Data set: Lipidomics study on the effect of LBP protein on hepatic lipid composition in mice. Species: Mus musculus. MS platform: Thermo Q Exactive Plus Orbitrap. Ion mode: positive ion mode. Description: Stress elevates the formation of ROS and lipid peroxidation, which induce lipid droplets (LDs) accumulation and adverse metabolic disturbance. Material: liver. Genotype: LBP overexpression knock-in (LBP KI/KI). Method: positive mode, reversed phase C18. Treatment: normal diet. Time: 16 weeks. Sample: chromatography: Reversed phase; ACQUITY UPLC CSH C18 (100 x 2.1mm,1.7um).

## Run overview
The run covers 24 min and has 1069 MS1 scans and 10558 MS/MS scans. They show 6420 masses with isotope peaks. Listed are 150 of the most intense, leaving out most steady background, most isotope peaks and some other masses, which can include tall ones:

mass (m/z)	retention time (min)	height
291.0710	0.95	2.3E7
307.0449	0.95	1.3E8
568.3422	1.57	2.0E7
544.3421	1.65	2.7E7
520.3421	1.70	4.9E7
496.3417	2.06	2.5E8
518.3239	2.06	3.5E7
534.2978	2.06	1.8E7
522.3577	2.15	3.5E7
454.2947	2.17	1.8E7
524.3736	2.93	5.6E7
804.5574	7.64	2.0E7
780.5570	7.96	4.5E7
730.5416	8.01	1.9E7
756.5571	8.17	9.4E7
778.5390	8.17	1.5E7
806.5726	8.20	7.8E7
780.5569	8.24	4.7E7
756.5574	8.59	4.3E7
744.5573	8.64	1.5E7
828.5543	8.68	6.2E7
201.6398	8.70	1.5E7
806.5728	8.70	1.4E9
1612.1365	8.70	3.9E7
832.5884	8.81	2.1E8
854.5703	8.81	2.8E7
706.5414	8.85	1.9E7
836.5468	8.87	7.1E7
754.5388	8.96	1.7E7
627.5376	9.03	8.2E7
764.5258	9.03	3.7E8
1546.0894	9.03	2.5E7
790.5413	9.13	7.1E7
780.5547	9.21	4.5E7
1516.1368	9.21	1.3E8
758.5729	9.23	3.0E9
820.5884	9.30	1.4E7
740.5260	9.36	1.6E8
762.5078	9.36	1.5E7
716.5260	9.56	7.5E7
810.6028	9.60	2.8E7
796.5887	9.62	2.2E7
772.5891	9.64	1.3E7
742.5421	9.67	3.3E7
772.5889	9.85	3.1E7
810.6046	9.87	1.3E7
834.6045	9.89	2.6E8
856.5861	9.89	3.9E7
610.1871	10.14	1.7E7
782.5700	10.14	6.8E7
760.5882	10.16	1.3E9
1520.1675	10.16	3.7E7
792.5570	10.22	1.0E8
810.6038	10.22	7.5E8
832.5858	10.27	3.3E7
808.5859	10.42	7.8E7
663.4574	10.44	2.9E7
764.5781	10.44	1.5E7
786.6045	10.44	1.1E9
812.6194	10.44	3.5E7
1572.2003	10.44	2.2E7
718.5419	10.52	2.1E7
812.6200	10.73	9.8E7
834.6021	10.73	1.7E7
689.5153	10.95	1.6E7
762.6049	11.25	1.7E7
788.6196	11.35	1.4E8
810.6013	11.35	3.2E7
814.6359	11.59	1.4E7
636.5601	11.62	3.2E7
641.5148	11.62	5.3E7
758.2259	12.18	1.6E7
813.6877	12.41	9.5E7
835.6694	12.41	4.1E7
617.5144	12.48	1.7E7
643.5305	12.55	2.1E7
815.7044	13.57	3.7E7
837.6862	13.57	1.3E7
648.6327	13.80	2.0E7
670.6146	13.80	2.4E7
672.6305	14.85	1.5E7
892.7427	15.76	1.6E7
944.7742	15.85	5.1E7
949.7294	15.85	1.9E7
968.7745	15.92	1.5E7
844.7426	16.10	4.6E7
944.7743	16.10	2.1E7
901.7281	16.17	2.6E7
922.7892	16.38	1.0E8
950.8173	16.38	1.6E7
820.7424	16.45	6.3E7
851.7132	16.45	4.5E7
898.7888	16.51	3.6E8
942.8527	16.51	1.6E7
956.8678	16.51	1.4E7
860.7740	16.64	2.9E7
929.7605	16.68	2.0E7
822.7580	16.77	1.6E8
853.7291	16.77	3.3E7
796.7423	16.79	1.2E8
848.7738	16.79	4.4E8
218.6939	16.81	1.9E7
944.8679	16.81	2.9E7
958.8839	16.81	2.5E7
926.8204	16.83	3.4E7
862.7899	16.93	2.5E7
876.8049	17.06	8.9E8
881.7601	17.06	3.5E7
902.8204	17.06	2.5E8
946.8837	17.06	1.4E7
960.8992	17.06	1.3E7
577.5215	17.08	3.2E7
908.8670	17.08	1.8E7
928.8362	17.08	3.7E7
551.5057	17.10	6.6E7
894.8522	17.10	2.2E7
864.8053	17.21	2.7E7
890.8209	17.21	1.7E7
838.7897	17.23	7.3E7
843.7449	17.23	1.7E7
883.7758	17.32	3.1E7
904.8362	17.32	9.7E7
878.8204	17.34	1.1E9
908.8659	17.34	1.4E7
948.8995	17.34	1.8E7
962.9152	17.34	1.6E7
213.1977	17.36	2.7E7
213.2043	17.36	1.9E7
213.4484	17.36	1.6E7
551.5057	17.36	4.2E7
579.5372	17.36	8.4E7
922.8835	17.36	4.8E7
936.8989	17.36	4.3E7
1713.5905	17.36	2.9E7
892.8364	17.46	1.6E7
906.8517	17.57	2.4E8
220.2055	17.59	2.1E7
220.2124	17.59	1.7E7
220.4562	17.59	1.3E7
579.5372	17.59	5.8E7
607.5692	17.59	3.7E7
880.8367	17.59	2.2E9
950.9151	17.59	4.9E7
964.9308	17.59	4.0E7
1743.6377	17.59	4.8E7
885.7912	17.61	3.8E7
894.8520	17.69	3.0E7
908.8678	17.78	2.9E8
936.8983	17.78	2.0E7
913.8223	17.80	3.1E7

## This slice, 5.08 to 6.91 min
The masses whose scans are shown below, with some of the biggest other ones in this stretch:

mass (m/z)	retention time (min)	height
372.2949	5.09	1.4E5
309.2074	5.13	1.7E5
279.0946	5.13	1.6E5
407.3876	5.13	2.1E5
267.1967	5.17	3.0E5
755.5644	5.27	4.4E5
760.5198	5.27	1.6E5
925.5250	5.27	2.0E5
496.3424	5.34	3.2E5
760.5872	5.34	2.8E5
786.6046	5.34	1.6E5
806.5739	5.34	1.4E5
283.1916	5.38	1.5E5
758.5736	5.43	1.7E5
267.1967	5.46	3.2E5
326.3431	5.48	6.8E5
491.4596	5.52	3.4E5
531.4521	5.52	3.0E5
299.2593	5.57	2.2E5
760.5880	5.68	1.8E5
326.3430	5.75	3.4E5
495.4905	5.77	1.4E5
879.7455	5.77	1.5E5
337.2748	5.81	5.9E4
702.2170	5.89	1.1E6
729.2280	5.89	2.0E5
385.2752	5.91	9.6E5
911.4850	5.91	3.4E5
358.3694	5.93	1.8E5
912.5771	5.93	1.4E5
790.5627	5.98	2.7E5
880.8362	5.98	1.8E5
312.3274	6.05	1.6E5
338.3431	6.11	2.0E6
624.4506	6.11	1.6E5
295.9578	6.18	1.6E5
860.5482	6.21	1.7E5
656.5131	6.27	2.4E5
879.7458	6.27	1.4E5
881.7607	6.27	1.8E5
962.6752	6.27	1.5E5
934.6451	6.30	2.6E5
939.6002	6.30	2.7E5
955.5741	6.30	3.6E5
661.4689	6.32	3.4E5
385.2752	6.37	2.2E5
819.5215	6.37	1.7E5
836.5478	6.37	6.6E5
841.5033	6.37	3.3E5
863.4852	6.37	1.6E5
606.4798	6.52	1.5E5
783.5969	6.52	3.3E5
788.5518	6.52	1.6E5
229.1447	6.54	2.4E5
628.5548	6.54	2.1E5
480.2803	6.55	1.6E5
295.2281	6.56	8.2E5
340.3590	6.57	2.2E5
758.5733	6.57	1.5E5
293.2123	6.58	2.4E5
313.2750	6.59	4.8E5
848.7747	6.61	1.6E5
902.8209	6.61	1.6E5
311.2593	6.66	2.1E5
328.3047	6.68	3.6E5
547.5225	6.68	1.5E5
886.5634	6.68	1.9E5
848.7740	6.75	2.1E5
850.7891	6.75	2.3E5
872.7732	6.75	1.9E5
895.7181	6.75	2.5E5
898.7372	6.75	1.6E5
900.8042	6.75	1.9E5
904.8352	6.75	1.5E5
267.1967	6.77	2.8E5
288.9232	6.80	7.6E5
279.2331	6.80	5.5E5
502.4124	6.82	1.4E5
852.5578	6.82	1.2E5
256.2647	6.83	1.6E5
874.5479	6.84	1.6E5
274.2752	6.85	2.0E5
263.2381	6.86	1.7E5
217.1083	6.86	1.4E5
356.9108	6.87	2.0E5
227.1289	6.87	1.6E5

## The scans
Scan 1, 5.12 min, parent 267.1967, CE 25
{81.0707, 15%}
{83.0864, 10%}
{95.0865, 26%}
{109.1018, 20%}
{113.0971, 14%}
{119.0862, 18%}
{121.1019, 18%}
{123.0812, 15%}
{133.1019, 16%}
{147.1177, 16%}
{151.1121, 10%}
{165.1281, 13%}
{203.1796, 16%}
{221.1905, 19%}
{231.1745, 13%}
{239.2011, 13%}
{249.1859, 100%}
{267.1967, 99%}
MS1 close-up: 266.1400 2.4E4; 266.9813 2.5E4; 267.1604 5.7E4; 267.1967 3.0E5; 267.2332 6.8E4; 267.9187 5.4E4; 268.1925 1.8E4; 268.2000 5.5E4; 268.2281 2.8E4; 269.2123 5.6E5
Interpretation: Ion formula C16H27O3+; adduct and structure open. Confidence 1.00.
Assigned peaks: 81.0707: C6H9+; 83.0864: C6H11+; 95.0865: C7H11+; 109.1018: C8H13+; 113.0971: C7H13O+; 119.0862: C9H11+; 121.1019: C9H13+; 123.0812: C8H11O+; 133.1019: C10H13+; 147.1177: C11H15+; 151.1121: C10H15O+; 165.1281: C11H17O+; 267.1967: C16H27O3+ precursor

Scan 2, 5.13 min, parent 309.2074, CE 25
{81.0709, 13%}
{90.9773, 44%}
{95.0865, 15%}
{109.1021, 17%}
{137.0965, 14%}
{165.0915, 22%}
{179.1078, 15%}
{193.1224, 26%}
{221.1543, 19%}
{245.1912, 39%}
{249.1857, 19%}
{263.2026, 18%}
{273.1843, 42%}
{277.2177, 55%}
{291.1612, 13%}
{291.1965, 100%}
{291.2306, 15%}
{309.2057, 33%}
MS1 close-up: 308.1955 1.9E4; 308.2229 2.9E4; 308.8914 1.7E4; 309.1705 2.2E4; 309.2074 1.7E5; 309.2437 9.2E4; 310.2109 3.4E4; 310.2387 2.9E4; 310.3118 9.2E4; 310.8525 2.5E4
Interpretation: Ion formula C18H29O4+; adduct and structure open.

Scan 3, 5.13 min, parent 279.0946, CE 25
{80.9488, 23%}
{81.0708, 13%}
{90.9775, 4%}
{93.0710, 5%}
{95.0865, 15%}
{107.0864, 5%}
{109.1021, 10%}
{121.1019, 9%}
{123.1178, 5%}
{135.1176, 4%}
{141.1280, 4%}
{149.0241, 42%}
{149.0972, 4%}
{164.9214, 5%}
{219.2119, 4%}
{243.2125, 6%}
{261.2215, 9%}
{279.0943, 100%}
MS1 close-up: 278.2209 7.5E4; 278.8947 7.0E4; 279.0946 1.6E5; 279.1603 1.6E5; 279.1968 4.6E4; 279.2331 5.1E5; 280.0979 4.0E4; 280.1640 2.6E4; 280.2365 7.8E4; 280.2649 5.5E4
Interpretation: Best ion formula, uncertain: C18H16OP+. The call may need more than this one scan. The spectrum may be mixed.

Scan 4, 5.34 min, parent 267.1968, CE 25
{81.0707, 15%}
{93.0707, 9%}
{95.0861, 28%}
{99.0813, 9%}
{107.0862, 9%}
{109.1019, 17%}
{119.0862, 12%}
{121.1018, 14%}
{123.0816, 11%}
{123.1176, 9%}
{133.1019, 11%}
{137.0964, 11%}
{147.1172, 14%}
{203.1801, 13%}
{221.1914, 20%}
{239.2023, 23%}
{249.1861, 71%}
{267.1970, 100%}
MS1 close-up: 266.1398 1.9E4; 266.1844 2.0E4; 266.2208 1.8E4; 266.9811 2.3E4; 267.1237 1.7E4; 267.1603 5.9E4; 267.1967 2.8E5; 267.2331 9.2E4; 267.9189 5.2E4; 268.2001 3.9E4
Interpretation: Level 3: related to FA 18:2;O, with -C2H6 (-30.0470 Da). So [M+H]+ of C16H26O3. The scaffold is a hypothesis.
Assigned peaks: 81.0707: C6H9+; 93.0707: C7H9+; 95.0861: C7H11+; 99.0813: C6H11O+; 107.0862: C8H11+; 109.1019: C8H13+; 119.0862: C9H11+; 121.1018: C9H13+; 123.0816: C8H11O+; 123.1176: C9H15+; 133.1019: C10H13+; 137.0964: C9H13O+; 147.1172: C11H15+; 221.1914: C15H25O+; 249.1861: C16H25O2+; 267.1970: C16H27O3+ precursor

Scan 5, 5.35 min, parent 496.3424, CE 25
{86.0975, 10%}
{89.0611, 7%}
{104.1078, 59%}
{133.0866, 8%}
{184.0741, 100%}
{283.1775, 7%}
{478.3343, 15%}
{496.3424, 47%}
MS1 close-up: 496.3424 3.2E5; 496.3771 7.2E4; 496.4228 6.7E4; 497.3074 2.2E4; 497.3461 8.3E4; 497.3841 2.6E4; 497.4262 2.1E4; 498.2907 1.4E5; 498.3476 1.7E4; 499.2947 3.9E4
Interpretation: Fragments are those of a lysophosphatidylcholine. Mass fits LPC 16:0, C24H50NO7P, as [M+H]+. The spectrum gives chain length, not branching or attachment site.
Assigned peaks: 86.0975: C5H12N+; 104.1078: C5H14NO+; 184.0741: C5H15NO4P+; 478.3343: C24H49NO6P+; 496.3424: C24H51NO7P+ precursor

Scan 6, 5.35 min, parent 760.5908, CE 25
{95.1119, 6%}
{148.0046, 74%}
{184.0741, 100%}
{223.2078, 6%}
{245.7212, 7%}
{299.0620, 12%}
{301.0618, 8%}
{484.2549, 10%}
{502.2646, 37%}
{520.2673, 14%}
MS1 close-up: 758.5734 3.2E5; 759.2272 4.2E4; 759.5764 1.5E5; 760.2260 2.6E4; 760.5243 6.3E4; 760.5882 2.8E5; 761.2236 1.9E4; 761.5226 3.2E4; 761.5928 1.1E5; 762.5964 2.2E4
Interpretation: Lipid: PC 34:1 (C42H82NO8P, [M+H]+).
Assigned peaks: 184.0741: C5H15NO4P+; 223.2078: C15H27O+

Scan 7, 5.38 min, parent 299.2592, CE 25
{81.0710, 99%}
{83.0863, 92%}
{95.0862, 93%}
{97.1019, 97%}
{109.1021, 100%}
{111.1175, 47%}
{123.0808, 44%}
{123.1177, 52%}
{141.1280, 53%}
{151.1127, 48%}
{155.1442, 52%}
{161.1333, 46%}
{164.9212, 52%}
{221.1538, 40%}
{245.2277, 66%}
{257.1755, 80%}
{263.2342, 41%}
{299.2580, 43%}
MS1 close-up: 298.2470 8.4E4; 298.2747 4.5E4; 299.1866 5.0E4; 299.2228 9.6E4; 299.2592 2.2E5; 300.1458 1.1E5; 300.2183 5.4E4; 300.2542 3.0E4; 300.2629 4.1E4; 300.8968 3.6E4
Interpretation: Ion formula C18H35O3+; adduct and structure open. Confidence 1.00.
Assigned peaks: 81.0710: C6H9+; 83.0863: C6H11+; 95.0862: C7H11+; 97.1019: C7H13+; 109.1021: C8H13+; 111.1175: C8H15+; 123.0808: C8H11O+; 123.1177: C9H15+; 141.1280: C9H17O+; 151.1127: C10H15O+; 155.1442: C10H19O+; 161.1333: C12H17+; 245.2277: C18H29+; 299.2580: C18H35O3+ precursor

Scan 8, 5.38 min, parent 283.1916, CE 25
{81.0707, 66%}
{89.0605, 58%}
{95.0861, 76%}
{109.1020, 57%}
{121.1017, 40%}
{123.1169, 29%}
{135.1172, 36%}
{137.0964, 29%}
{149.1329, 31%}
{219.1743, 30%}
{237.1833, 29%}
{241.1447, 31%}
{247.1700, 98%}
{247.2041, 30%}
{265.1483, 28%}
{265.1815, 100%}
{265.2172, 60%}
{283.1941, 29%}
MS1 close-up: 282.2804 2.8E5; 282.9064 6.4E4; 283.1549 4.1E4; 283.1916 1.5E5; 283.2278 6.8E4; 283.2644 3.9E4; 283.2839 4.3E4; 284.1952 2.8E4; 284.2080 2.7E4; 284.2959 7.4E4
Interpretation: Ion formula C16H27O4+; adduct and structure open. Confidence 0.99.
Assigned peaks: 81.0707: C6H9+; 95.0861: C7H11+; 109.1020: C8H13+; 121.1017: C9H13+; 123.1169: C9H15+; 135.1172: C10H15+; 137.0964: C9H13O+; 149.1329: C11H17+; 241.1447: C13H21O4+; 265.1815: C16H25O3+; 283.1941: C16H27O4+ precursor

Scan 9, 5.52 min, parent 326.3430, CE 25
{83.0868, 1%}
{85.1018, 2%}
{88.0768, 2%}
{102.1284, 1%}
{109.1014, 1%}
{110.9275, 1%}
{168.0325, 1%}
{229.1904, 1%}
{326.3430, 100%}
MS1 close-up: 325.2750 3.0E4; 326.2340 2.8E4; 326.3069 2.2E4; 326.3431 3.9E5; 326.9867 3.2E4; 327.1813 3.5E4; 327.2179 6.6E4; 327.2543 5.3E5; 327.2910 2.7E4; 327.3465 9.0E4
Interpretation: Ion formula C21H44NO+; adduct and structure open. Confidence 0.91.
Possible structures for C21H43NO [M+H]+ (probability): henicosanamide, CCCCCCCCCCCCCCCCCCCCC(N)=O, p=0.10; something else, p=0.90
Assigned peaks: 83.0868: C6H11+; 85.1018: C6H13+; 88.0768: C4H10NO+; 102.1284: C6H16N+; 109.1014: C8H13+; 326.3430: C21H44NO+ precursor

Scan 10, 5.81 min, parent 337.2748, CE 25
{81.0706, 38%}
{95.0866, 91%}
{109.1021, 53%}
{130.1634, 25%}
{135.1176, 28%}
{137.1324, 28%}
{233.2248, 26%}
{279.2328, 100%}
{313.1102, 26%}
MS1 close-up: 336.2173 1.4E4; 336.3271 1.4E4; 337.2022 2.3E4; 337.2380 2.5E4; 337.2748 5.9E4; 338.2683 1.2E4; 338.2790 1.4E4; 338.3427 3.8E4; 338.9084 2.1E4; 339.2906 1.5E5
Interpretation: Ion formula C21H37O3+; adduct and structure open. Confidence 1.00.
Assigned peaks: 81.0706: C6H9+; 95.0866: C7H11+; 109.1021: C8H13+; 135.1176: C10H15+

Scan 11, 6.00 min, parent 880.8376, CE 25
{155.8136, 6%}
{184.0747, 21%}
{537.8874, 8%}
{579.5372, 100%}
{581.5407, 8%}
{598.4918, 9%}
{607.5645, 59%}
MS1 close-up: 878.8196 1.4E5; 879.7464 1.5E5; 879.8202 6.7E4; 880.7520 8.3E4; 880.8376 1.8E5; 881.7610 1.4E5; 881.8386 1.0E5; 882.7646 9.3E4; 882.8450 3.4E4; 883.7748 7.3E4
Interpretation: Ion formula C55H110NO6+; adduct and structure open.

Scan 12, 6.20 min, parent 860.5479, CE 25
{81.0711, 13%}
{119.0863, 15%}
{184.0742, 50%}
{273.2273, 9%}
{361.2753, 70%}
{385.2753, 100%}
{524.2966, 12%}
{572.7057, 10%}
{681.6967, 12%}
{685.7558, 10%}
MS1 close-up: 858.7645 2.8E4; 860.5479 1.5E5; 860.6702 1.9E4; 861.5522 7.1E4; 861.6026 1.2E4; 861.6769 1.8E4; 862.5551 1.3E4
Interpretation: Ion formula C48H79NO10P+; adduct and structure open. Confidence 0.98. Likely class: Glycerophospholipids.
Assigned peaks: 81.0711: C6H9+; 119.0863: C9H11+; 184.0742: C5H15NO4P+; 385.2753: C18H42O6P+; 524.2966: C31H43NO4P+

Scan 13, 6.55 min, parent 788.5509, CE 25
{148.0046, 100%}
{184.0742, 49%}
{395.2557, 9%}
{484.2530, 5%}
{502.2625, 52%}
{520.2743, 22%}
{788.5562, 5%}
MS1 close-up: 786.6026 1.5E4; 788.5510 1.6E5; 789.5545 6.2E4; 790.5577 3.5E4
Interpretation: Best ion formula, uncertain: C42H79NO10P+. Confidence 0.88. Likely class: Glycerophospholipids. This scan alone may not settle the call.
Assigned peaks: 184.0742: C5H15NO4P+; 502.2625: C24H41NO8P+; 788.5562: C42H79NO10P+ precursor

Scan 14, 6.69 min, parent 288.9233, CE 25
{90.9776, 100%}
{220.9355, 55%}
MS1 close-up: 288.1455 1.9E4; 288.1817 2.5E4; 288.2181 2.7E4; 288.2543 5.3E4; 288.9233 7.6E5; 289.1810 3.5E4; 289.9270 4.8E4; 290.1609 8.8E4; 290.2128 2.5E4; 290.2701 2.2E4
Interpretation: Reads as inorganic or metal-containing ion. Confidence 0.65.

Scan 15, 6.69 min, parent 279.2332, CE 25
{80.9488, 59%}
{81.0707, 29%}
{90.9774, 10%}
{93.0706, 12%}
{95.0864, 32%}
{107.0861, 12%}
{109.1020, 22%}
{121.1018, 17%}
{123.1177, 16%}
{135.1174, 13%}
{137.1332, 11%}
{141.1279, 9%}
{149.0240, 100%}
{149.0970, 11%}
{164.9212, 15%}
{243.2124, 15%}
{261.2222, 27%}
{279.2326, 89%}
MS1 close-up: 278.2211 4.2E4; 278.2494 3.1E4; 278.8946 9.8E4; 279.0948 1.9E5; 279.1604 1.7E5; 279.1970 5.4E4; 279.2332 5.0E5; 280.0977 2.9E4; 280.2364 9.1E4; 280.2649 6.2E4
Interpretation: Ion formula C18H31O2+; adduct and structure open. The spectrum may be mixed.

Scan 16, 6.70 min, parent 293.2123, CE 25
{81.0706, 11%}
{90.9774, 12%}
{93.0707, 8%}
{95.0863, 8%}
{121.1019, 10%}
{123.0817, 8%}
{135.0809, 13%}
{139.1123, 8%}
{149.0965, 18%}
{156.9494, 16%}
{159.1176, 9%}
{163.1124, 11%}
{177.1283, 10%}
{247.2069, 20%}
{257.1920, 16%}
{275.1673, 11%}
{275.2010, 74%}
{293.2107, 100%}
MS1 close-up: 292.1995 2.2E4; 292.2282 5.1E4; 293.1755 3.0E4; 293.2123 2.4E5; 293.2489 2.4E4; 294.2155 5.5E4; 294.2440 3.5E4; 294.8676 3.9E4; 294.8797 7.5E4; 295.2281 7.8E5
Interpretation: Mass differences fit 2 H2O to 257.1920, CH2O2 to 247.2069. Fragments with one fitting formula: 159.1176 C12H15+, 123.0817 C8H11O+, 121.1019 C9H13+, 95.0863 C7H11+, 93.0707 C7H9+, 81.0706 C6H9+. No confident formula. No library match.

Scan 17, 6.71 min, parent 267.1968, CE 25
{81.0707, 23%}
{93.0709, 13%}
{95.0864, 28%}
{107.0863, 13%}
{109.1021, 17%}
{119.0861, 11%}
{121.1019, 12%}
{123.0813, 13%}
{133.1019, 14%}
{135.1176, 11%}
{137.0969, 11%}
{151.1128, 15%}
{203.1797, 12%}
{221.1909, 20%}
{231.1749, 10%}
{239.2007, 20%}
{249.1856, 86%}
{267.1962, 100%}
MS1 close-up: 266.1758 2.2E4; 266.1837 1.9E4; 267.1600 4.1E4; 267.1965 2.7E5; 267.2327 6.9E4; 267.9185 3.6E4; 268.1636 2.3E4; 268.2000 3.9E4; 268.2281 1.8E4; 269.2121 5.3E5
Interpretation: Ion formula C16H27O3+; adduct and structure open. Confidence 1.00.
Assigned peaks: 81.0707: C6H9+; 93.0709: C7H9+; 95.0864: C7H11+; 107.0863: C8H11+; 109.1021: C8H13+; 119.0861: C9H11+; 121.1019: C9H13+; 123.0813: C8H11O+; 133.1019: C10H13+; 135.1176: C10H15+; 137.0969: C9H13O+; 151.1128: C10H15O+; 221.1909: C15H25O+; 267.1962: C16H27O3+ precursor

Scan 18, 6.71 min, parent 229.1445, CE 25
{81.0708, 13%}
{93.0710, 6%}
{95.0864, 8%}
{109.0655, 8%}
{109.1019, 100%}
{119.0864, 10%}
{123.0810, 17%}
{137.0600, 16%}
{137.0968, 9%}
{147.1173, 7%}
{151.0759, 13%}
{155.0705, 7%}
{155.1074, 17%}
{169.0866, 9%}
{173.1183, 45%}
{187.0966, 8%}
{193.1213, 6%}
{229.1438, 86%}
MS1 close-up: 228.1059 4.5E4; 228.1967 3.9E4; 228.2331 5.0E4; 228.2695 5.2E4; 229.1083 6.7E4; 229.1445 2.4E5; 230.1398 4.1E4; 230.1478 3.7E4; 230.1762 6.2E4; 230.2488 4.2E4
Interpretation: Ranked ion formulas (unconfirmed): C12H21O4+, score 0.85. If right, neutral C12H20O4, [M+H]+. Assuming C12H21O4+: peaks explained: 173.1183 C9H17O3+, 169.0866 C9H13O3+, 155.1074 C9H15O2+, 151.0759 C9H11O2+, 147.1173 C11H15+, 137.0968 C9H13O+, 123.0810 C8H11O+, 119.0864 C9H11+, 109.1019 C8H13+, 109.0655 C7H9O+, 95.0864 C7H11+, 93.0710 C7H9+, 81.0708 C6H9+. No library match.

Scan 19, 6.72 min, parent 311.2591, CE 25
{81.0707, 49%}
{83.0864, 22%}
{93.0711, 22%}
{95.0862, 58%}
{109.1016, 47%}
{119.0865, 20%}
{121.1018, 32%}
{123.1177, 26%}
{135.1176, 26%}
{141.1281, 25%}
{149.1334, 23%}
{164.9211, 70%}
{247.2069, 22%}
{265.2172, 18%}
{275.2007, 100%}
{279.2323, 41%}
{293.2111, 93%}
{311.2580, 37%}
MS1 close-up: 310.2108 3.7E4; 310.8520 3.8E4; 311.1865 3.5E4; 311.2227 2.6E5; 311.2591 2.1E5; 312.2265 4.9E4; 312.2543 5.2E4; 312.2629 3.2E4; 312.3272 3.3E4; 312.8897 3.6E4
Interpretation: Best ion formula, uncertain: C19H35O3+. The call may need more than this one scan. Confidence 0.55. The spectrum may be mixed.
Assigned peaks: 81.0707: C6H9+; 83.0864: C6H11+; 93.0711: C7H9+; 95.0862: C7H11+; 109.1016: C8H13+; 119.0865: C9H11+; 121.1018: C9H13+; 123.1177: C9H15+; 135.1176: C10H15+; 141.1281: C9H17O+; 149.1334: C11H17+; 247.2069: C17H27O+; 311.2580: C19H35O3+ precursor

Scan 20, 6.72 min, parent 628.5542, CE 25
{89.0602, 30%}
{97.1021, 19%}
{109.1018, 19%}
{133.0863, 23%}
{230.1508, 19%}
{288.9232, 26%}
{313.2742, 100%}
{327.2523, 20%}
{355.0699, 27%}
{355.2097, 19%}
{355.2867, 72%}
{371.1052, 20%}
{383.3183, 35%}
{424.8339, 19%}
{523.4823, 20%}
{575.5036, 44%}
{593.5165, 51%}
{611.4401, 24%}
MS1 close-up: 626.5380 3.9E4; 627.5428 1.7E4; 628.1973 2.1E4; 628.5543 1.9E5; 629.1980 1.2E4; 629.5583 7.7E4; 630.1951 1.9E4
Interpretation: Ion formula C37H74NO6+; adduct and structure open. This scan alone may not settle the call.

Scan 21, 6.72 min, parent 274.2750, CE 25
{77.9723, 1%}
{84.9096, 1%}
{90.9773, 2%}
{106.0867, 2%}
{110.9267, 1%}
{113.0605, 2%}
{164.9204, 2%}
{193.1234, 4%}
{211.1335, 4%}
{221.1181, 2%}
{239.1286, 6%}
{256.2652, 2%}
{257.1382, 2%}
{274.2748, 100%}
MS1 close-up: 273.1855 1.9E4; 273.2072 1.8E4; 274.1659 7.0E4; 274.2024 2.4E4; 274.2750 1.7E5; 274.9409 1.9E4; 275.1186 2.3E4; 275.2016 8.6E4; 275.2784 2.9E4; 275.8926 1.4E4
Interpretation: Best ion formula, uncertain: C16H36NO2+.

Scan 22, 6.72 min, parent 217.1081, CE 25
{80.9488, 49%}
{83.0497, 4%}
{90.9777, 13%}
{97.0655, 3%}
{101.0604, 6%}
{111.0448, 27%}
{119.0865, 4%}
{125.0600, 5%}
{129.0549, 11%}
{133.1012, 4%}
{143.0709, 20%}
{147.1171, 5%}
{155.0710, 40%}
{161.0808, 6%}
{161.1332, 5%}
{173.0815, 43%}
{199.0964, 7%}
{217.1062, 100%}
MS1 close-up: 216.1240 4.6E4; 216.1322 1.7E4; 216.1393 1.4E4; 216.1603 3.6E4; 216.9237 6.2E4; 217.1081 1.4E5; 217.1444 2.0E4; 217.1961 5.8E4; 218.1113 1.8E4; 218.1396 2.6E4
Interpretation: Fragments with one fitting formula: 111.0448 C6H7O2+, 101.0604 C5H9O2+, 97.0655 C6H9O+, 83.0497 C5H7O+. No confident formula. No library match. The spectrum may be mixed.

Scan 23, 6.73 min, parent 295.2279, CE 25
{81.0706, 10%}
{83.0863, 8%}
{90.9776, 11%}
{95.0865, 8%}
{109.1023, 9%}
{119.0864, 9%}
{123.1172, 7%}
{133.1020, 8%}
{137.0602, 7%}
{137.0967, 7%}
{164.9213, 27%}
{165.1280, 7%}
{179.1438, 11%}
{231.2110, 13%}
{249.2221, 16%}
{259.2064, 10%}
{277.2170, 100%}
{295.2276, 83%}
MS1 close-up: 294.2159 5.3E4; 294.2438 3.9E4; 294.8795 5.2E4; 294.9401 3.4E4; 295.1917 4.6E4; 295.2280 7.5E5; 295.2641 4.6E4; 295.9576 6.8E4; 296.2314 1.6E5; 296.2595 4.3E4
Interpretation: Ion formula C18H31O3+; adduct and structure open.

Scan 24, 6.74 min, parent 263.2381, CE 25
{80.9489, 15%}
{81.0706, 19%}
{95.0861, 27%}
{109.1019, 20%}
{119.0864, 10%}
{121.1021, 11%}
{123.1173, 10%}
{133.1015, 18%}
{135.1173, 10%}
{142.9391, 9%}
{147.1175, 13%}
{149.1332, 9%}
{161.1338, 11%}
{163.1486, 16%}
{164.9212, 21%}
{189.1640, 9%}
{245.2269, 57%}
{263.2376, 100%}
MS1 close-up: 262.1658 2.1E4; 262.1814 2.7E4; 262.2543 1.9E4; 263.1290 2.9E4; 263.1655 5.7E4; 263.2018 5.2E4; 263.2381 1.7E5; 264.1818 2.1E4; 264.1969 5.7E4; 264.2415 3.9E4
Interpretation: Fragments with one fitting formula: 161.1338 C12H17+, 149.1332 C11H17+, 147.1175 C11H15+, 123.1173 C9H15+, 121.1021 C9H13+, 119.0864 C9H11+, 109.1019 C8H13+, 95.0861 C7H11+, 81.0706 C6H9+. No confident formula. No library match. The spectrum may be mixed.

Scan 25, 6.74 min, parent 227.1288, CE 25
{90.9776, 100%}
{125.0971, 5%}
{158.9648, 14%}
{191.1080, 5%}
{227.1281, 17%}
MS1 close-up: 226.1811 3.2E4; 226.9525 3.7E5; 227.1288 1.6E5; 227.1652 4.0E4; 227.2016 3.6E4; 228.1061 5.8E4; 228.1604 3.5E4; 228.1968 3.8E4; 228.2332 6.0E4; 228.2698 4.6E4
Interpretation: Best ion formula, uncertain: C12H19O4+. Possibly formed in the source. Some main peaks are unassigned, so the spectrum may be mixed. The spectrum may be mixed.

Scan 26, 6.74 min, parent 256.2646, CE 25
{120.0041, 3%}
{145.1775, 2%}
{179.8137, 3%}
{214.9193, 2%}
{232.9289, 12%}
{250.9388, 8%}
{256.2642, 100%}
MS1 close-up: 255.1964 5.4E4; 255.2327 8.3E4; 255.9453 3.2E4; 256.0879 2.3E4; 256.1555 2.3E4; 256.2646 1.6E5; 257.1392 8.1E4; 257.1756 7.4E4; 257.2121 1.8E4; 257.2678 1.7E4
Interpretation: Reads as inorganic or metal-containing ion. Confidence 0.80.

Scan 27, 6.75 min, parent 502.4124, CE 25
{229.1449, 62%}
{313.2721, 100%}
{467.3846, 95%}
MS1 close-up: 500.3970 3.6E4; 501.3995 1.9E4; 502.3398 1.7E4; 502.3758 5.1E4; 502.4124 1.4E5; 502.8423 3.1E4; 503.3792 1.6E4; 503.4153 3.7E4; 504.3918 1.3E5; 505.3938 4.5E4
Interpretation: Ion formula C28H56NO6+; adduct and structure open.

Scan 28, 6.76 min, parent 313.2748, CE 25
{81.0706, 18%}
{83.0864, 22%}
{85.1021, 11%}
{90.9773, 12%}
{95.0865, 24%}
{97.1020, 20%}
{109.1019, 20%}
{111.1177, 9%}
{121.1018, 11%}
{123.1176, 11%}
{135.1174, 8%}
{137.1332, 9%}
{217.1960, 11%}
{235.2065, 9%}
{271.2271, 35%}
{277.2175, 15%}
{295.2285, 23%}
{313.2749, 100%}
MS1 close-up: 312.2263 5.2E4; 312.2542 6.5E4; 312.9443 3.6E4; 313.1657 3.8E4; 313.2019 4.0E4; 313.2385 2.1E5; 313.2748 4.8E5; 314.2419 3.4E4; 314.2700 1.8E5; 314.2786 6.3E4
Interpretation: Ion formula C19H37O3+; adduct and structure open. Possibly formed in the source. Confidence 0.99.
Assigned peaks: 81.0706: C6H9+; 83.0864: C6H11+; 85.1021: C6H13+; 95.0865: C7H11+; 97.1020: C7H13+; 109.1019: C8H13+; 111.1177: C8H15+; 121.1018: C9H13+; 123.1176: C9H15+; 135.1174: C10H15+; 137.1332: C10H17+; 217.1960: C16H25+; 313.2749: C19H37O3+ precursor

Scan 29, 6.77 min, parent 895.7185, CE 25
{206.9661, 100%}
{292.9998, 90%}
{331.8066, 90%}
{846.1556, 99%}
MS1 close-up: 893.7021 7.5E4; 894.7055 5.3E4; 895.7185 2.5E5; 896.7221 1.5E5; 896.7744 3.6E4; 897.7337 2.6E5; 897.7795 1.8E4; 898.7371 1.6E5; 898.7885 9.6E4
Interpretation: Ion formula C55H100KO6+; adduct and structure open. Another ion of the same compound would help confirm this.

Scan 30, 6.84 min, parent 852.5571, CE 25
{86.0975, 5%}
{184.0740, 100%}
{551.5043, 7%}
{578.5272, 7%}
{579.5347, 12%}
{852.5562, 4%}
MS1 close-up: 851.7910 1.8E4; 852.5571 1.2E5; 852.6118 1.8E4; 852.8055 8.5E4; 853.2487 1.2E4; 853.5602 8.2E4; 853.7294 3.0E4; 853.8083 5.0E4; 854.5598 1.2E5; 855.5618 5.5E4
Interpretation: Fragments are those of a phosphatidylcholine. Mass fits PC 42:11, C50H78NO8P, as [M+H]+. Sum composition; the individual chains are not resolved.
Assigned peaks: 86.0975: C5H12N+; 184.0740: C5H15NO4P+; 852.5562: C50H79NO8P+ precursor

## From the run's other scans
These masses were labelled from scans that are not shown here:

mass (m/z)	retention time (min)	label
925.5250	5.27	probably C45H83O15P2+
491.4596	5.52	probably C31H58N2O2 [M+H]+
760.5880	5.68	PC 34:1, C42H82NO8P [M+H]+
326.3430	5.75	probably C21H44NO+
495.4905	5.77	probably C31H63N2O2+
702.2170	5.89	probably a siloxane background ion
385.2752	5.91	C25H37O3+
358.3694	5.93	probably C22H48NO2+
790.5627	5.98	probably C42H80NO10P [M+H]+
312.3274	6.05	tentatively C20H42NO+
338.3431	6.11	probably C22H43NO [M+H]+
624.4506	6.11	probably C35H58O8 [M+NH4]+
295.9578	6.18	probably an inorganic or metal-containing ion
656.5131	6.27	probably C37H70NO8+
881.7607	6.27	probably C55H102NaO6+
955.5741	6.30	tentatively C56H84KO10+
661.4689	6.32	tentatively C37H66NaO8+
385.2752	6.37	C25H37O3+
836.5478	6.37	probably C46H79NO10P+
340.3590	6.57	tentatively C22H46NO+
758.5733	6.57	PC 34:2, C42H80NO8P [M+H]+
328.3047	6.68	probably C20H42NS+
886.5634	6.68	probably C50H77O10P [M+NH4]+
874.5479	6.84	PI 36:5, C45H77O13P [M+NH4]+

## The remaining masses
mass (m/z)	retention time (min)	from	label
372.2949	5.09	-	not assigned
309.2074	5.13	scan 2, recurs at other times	probably C18H29O4+ (perhaps background, or a peak's tail)
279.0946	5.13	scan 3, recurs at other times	tentatively C18H16OP+ (the spectrum may be mixed) (perhaps background, or a peak's tail)
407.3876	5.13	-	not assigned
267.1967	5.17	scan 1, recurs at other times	C16H27O3+ (perhaps background, or a peak's tail)
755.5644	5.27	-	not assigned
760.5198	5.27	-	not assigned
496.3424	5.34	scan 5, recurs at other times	LPC 16:0, C24H50NO7P [M+H]+ (perhaps background, or a peak's tail)
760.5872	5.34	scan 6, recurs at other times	PC 34:1, C42H82NO8P [M+H]+ (perhaps background, or a peak's tail)
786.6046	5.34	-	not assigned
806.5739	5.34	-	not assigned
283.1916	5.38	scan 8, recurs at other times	C16H27O4+ (perhaps background, or a peak's tail)
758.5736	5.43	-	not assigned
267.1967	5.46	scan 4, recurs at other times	probably C16H26O3 [M+H]+ (perhaps background, or a peak's tail)
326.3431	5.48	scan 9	C21H44NO+
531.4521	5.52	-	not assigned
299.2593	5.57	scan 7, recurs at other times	C18H35O3+ (perhaps background, or a peak's tail)
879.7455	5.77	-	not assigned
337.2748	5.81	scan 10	C21H37O3+
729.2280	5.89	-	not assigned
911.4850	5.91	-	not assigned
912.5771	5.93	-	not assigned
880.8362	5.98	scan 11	probably C55H110NO6+
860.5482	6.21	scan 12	C48H79NO10P+
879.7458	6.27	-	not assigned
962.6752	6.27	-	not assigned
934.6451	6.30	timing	probably [M+NH4]+ of the molecule that gives 955.5741 (tentatively C56H84O10)
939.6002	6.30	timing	probably [M+Na]+ of the molecule that gives 955.5741 (tentatively C56H84O10)
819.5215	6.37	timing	probably [M+H]+ of the molecule that gives 836.5478 (C46H75O10P)
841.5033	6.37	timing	probably [M+Na]+ of the molecule that gives 836.5478 (C46H75O10P)
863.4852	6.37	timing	probably [M+2Na-H]+ of the molecule that gives 836.5478 (C46H75O10P)
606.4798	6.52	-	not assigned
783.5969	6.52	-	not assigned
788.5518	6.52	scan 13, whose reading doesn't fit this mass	not assigned
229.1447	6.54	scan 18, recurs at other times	not assigned (perhaps background, or a peak's tail)
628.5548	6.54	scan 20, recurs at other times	probably C37H74NO6+ (perhaps background, or a peak's tail)
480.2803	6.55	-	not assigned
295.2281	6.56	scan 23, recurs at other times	probably C18H31O3+ (perhaps background, or a peak's tail)
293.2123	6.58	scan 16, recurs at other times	not assigned (perhaps background, or a peak's tail)
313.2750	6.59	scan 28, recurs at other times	C19H37O3+ (perhaps background, or a peak's tail)
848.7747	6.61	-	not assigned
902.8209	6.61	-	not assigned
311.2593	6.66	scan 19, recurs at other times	tentatively C19H35O3+ (the spectrum may be mixed) (perhaps background, or a peak's tail)
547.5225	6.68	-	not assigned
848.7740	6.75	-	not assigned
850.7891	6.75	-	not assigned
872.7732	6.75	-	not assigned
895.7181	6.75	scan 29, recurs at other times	probably C55H100KO6+ (perhaps background, or a peak's tail)
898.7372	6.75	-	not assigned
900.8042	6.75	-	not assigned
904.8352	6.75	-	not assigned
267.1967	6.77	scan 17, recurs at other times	C16H27O3+ (perhaps background, or a peak's tail)
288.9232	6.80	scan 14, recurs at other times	probably an inorganic or metal-containing ion (perhaps background, or a peak's tail)
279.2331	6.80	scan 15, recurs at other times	probably C18H31O2+ (the spectrum may be mixed) (perhaps background, or a peak's tail)
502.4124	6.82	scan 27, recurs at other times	probably C28H56NO6+ (perhaps background, or a peak's tail)
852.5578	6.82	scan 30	PC 42:11, C50H78NO8P [M+H]+
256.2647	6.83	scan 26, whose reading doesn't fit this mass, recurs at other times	not assigned (perhaps background, or a peak's tail)
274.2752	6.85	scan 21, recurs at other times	tentatively C16H36NO2+ (perhaps background, or a peak's tail)
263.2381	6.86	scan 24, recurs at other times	not assigned (perhaps background, or a peak's tail)
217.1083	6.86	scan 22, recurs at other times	not assigned (perhaps background, or a peak's tail)
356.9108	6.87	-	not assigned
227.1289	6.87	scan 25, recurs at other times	tentatively C12H19O4+ (the spectrum may be mixed) (perhaps background, or a peak's tail)

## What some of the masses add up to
- At 6.30 min, 3 masses probably come from one molecule, C56H84O10: 955.5741 [M+K]+, 939.6002 [M+Na]+ and 934.6451 [M+NH4]+.
- At 6.37 min, 4 masses probably come from one molecule, C46H75O10P: 836.5478 [M+NH4]+, 819.5215 [M+H]+, 841.5033 [M+Na]+ and 863.4852 [M+2Na-H]+.